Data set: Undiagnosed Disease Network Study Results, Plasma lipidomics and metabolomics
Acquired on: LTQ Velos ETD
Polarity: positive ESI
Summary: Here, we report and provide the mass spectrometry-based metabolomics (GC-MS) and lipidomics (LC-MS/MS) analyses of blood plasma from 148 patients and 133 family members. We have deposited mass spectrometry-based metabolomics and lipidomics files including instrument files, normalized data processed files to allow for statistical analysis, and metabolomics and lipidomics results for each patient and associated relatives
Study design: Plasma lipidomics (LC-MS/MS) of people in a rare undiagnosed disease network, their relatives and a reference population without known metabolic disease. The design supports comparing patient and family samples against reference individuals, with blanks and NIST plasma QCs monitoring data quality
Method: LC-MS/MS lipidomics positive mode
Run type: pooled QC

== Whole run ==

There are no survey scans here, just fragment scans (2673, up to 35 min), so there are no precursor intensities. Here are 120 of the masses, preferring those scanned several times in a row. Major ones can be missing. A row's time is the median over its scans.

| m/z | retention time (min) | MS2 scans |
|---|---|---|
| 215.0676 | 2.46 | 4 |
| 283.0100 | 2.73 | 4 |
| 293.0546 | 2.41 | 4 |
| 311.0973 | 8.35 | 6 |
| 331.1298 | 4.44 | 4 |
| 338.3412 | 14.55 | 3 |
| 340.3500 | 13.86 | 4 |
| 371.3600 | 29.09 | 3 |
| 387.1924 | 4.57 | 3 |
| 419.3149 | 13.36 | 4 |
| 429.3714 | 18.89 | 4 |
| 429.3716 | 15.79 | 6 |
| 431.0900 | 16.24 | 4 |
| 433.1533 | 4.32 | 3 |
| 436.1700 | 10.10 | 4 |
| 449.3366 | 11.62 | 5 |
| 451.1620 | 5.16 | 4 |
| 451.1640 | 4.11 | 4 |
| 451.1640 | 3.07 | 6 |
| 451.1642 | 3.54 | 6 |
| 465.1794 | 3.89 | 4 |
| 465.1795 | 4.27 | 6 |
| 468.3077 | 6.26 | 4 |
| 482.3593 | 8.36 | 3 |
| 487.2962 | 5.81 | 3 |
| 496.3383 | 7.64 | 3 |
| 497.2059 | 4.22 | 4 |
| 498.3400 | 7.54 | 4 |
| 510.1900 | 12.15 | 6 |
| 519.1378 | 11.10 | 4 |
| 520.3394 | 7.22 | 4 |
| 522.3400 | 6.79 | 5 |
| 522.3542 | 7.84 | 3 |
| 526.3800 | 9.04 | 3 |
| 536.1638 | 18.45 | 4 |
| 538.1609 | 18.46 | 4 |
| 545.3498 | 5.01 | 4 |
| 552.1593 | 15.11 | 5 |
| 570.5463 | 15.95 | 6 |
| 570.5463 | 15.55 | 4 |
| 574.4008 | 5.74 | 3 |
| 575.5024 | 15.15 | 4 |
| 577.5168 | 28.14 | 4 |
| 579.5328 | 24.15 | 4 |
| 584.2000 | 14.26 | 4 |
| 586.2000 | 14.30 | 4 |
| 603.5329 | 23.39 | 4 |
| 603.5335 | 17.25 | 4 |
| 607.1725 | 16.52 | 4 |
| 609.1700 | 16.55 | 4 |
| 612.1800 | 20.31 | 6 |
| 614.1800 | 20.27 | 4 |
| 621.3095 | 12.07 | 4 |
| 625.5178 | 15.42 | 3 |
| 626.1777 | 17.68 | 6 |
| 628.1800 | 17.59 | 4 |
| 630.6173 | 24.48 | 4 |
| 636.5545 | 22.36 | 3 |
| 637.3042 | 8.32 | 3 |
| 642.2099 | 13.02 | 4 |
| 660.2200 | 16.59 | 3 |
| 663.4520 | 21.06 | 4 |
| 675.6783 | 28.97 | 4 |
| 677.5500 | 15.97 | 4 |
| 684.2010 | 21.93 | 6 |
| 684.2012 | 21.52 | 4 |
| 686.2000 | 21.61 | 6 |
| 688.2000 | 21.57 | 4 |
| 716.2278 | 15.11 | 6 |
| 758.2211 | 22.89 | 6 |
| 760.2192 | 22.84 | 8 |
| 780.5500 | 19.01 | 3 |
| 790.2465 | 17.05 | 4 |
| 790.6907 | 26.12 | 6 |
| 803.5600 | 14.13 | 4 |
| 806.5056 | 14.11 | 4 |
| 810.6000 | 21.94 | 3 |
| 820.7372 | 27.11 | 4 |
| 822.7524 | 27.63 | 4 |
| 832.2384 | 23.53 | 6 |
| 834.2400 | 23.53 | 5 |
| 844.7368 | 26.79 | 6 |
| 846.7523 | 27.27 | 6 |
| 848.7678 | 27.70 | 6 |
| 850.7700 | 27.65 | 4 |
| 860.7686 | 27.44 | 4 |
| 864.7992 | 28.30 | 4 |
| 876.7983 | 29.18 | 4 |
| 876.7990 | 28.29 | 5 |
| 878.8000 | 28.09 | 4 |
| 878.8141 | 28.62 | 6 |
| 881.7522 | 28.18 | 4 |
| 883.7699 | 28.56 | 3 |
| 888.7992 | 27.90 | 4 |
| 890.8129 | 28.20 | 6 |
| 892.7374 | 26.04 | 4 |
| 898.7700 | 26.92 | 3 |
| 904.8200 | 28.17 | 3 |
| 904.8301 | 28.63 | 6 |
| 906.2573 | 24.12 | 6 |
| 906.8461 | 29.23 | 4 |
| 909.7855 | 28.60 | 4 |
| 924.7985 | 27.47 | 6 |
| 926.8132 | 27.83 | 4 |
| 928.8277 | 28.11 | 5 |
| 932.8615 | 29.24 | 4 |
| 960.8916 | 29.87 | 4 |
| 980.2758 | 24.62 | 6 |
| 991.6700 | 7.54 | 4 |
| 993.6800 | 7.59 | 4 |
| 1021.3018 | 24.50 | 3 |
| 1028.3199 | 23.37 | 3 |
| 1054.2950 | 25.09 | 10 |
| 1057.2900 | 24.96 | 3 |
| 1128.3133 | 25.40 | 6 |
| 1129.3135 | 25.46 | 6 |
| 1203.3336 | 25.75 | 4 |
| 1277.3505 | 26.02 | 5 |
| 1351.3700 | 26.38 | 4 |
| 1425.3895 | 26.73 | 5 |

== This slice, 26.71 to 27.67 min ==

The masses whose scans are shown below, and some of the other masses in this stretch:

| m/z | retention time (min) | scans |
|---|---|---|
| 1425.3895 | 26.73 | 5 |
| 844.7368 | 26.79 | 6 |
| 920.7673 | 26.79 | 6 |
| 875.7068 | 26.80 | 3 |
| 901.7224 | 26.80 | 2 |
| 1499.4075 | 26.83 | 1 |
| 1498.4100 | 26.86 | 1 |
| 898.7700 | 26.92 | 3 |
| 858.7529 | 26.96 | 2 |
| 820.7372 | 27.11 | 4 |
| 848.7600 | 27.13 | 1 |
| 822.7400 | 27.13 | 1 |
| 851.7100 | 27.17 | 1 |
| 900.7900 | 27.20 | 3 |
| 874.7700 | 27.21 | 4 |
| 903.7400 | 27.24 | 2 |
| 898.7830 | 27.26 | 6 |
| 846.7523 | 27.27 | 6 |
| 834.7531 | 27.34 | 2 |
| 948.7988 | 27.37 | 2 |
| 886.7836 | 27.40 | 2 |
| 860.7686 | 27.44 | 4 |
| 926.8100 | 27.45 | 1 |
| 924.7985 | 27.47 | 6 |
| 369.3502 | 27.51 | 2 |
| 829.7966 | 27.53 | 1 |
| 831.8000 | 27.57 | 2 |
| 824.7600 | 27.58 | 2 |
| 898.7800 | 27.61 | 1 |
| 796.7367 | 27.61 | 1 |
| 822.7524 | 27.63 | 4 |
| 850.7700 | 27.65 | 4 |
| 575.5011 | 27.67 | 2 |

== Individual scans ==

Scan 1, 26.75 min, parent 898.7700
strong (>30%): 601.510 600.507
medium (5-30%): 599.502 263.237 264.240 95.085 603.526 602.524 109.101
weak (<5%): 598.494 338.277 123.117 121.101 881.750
Fragments with one fitting formula: 109.101 C8H13+, 95.085 C7H11+.

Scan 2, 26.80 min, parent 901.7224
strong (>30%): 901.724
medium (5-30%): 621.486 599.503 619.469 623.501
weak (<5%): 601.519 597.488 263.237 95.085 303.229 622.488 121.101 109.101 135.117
Tentative composition C57H98NaO6+.
Annotated peaks:
- 95.085: C7H11+
- 121.101: C9H13+
- 263.237: C18H31O+
- 303.229: C18H32NaO2+
- 597.488: C39H65O4+
- 599.503: C39H67O4+
- 601.519: C39H69O4+
- 901.724: precursor

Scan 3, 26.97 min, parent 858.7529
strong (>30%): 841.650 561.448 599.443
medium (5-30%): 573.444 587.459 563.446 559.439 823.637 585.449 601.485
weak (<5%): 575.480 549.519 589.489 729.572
The ion is C54H100NO6+. This scan alone may not settle the call. Some main peaks are unassigned, so the spectrum may be mixed.

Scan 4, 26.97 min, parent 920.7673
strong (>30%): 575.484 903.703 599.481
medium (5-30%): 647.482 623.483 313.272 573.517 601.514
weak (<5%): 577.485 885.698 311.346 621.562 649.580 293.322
Tentative composition C59H102NO6+. Some main peaks are unassigned, so the spectrum may be mixed.

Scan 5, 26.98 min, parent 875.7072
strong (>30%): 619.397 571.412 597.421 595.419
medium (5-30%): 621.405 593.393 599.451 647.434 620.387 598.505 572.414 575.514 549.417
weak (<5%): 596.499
The ion is C55H96NaO6+. This scan alone may not settle the call. Some main peaks are unassigned, so the spectrum may be mixed.

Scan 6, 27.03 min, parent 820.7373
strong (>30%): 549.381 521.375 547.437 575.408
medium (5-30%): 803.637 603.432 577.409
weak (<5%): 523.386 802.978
The ion is C51H98NO6+. This scan alone may not settle the call. Some main peaks are unassigned, so the spectrum may be mixed.

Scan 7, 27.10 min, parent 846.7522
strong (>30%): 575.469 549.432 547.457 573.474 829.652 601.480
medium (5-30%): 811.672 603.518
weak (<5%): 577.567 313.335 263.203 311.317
The ion is C53H100NO6+. This scan alone may not settle the call.

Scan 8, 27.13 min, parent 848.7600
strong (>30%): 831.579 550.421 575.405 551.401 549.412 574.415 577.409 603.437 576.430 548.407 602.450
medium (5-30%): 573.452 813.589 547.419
Tentative composition C53H100NO6+. The selected precursor is its M+2 isotope peak.

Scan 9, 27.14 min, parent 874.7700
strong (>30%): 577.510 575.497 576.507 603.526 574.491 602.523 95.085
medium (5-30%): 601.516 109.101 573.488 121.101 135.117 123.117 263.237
Fragments with one fitting formula: 135.117 C10H15+, 123.117 C9H15+, 121.101 C9H13+, 109.101 C8H13+, 95.085 C7H11+.

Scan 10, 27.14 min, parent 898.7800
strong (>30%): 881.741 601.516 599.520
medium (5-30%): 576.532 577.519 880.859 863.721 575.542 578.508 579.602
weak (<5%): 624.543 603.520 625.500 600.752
The ion is C57H104NO6+.

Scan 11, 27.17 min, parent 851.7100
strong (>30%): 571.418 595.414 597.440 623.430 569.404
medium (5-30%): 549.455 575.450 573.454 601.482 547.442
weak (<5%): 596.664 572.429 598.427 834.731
Tentative composition C55H95O6+. This scan alone may not settle the call. Some main peaks are unassigned, so the spectrum may be mixed.

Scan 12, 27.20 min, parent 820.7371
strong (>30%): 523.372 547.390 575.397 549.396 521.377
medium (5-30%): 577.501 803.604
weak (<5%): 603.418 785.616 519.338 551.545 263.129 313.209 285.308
Tentative composition C51H98NO6+. This scan alone may not settle the call. Some main peaks are unassigned, so the spectrum may be mixed.

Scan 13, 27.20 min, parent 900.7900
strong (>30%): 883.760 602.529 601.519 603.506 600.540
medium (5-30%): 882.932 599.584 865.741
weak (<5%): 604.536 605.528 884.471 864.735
Tentative composition C57H104NO6+. Estimated probability 0.86. Class: Glycerolipids. The selected precursor is its M+2 isotope peak.

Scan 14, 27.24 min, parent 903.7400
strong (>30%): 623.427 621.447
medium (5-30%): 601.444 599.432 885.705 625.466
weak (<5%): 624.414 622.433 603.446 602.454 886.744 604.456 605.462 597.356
Ion C57H100NaO6+, likely [M+Na]+ of C57H100O6; structure open. Estimated probability 0.92. Class: Glycerolipids. This scan alone may not settle the call.
Annotated peaks:
- 599.432: C37H59O6+
- 621.447: C38H62NaO5+
- 623.427: C37H60NaO6+

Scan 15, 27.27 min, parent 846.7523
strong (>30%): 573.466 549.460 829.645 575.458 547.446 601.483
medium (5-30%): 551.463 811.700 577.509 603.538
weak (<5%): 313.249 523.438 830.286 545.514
Tentative composition C53H100NO6+. This scan alone may not settle the call. Some main peaks are unassigned, so the spectrum may be mixed.

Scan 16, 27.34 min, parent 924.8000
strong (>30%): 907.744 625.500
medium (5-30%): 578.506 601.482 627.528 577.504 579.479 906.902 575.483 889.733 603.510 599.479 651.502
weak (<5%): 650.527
The ion is C59H106NO6+. This scan alone may not settle the call. Some main peaks are unassigned, so the spectrum may be mixed.

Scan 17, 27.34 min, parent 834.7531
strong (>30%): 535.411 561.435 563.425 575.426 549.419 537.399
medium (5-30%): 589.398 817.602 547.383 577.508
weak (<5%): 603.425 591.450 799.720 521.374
The ion is C52H100NO6+. This scan alone may not settle the call. Some main peaks are unassigned, so the spectrum may be mixed.

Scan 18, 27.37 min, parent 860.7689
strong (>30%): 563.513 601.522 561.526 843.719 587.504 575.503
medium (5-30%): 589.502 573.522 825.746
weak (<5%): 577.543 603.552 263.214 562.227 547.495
[M+NH4]+ of TG 51:3, C54H98O6 (rule-based lipid annotation).
Annotated peaks:
- 573.522: C38H69O3+
- 575.503: C37H67O4+
- 587.504: C38H67O4+

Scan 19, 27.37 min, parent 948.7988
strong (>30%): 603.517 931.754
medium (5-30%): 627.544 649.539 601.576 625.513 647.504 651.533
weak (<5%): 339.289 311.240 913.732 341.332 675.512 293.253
The ion is C61H106NO6+.

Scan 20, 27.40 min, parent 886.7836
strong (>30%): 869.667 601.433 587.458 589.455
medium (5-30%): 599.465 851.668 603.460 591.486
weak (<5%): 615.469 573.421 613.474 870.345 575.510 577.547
Tentative composition C56H104NO6+. Some main peaks are unassigned, so the spectrum may be mixed.

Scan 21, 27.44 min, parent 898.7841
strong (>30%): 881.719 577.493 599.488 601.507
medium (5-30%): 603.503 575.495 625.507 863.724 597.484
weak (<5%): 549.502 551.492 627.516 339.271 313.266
Elutes with scan 14, and together they fit one molecule, C57H100O6, as [M+Na]+ there and [M+NH4]+ here. That would make the ion C57H104NO6+.

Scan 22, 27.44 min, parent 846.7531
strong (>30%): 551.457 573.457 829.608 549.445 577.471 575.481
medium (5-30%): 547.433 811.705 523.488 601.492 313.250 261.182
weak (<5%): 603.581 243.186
Tentative composition C53H100NO6+. Some main peaks are unassigned, so the spectrum may be mixed.

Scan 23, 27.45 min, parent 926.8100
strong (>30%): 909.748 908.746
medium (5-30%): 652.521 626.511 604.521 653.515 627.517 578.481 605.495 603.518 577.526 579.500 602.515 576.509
Tentative composition C59H106NO6+. The selected precursor is its M+2 isotope peak.

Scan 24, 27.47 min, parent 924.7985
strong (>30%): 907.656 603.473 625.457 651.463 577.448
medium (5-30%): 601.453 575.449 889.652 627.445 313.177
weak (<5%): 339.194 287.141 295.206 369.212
The ion is C59H106NO6+. This scan alone may not settle the call. Some main peaks are unassigned, so the spectrum may be mixed.

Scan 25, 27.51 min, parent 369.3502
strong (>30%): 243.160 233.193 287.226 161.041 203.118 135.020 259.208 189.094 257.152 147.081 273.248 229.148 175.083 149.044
The ion is C27H45+. This scan alone may not settle the call. Some main peaks are unassigned, so the spectrum may be mixed.

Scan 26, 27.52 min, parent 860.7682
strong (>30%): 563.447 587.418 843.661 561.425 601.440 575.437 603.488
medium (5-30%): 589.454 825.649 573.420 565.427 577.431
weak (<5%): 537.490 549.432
The ion is C54H102NO6+. This scan alone may not settle the call. Some main peaks are unassigned, so the spectrum may be mixed.

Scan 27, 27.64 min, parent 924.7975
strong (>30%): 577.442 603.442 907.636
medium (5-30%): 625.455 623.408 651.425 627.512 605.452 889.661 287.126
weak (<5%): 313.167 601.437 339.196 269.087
The ion is C59H106NO6+. This scan alone may not settle the call. Some main peaks are unassigned, so the spectrum may be mixed.

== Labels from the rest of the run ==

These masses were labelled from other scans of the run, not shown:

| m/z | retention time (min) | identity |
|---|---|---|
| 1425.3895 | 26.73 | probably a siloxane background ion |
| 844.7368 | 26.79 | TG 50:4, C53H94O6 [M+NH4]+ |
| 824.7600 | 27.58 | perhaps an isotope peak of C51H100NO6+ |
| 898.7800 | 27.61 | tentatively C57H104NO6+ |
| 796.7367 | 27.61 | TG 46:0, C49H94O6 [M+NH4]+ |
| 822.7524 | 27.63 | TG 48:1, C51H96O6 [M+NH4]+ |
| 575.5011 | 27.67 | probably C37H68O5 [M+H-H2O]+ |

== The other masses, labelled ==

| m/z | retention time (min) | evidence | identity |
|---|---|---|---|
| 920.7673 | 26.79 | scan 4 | tentatively C59H102NO6+ (the spectrum may be mixed) |
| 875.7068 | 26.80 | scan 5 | probably C55H96NaO6+ (the spectrum may be mixed) |
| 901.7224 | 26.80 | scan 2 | tentatively C57H98NaO6+ |
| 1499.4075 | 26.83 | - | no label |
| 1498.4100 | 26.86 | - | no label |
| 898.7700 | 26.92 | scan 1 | no label |
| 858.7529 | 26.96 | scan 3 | probably C54H100NO6+ (the spectrum may be mixed) |
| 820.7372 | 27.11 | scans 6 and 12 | probably C51H98NO6+ (the spectrum may be mixed) |
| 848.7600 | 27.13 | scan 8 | perhaps an isotope peak of C53H100NO6+ |
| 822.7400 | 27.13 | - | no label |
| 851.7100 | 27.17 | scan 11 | tentatively C55H95O6+ (the spectrum may be mixed) |
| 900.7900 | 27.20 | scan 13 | perhaps an isotope peak of C57H104NO6+ |
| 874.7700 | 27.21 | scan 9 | no label |
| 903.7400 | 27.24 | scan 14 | probably C57H100O6 [M+Na]+ |
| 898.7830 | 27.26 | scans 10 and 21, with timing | probably [M+NH4]+ of the molecule that gives 903.7400 (C57H100O6) |
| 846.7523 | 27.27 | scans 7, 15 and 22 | probably C53H100NO6+ |
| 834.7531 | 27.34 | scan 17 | probably C52H100NO6+ (the spectrum may be mixed) |
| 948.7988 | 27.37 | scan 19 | probably C61H106NO6+ |
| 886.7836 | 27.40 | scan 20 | tentatively C56H104NO6+ (the spectrum may be mixed) |
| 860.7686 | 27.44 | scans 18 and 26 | TG 51:3, C54H98O6 [M+NH4]+ |
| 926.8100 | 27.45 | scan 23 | perhaps an isotope peak of C59H106NO6+ |
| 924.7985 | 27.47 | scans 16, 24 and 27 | probably C59H106NO6+ (the spectrum may be mixed) |
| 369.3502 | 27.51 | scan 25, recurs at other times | probably C27H45+ (the spectrum may be mixed) (perhaps background, or a peak's tail) |
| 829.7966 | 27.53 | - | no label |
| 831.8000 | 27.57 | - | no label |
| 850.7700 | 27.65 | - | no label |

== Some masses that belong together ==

- At 27.24 min, 2 masses probably come from one molecule, C57H100O6: 903.7400 [M+Na]+ and 898.7830 [M+NH4]+.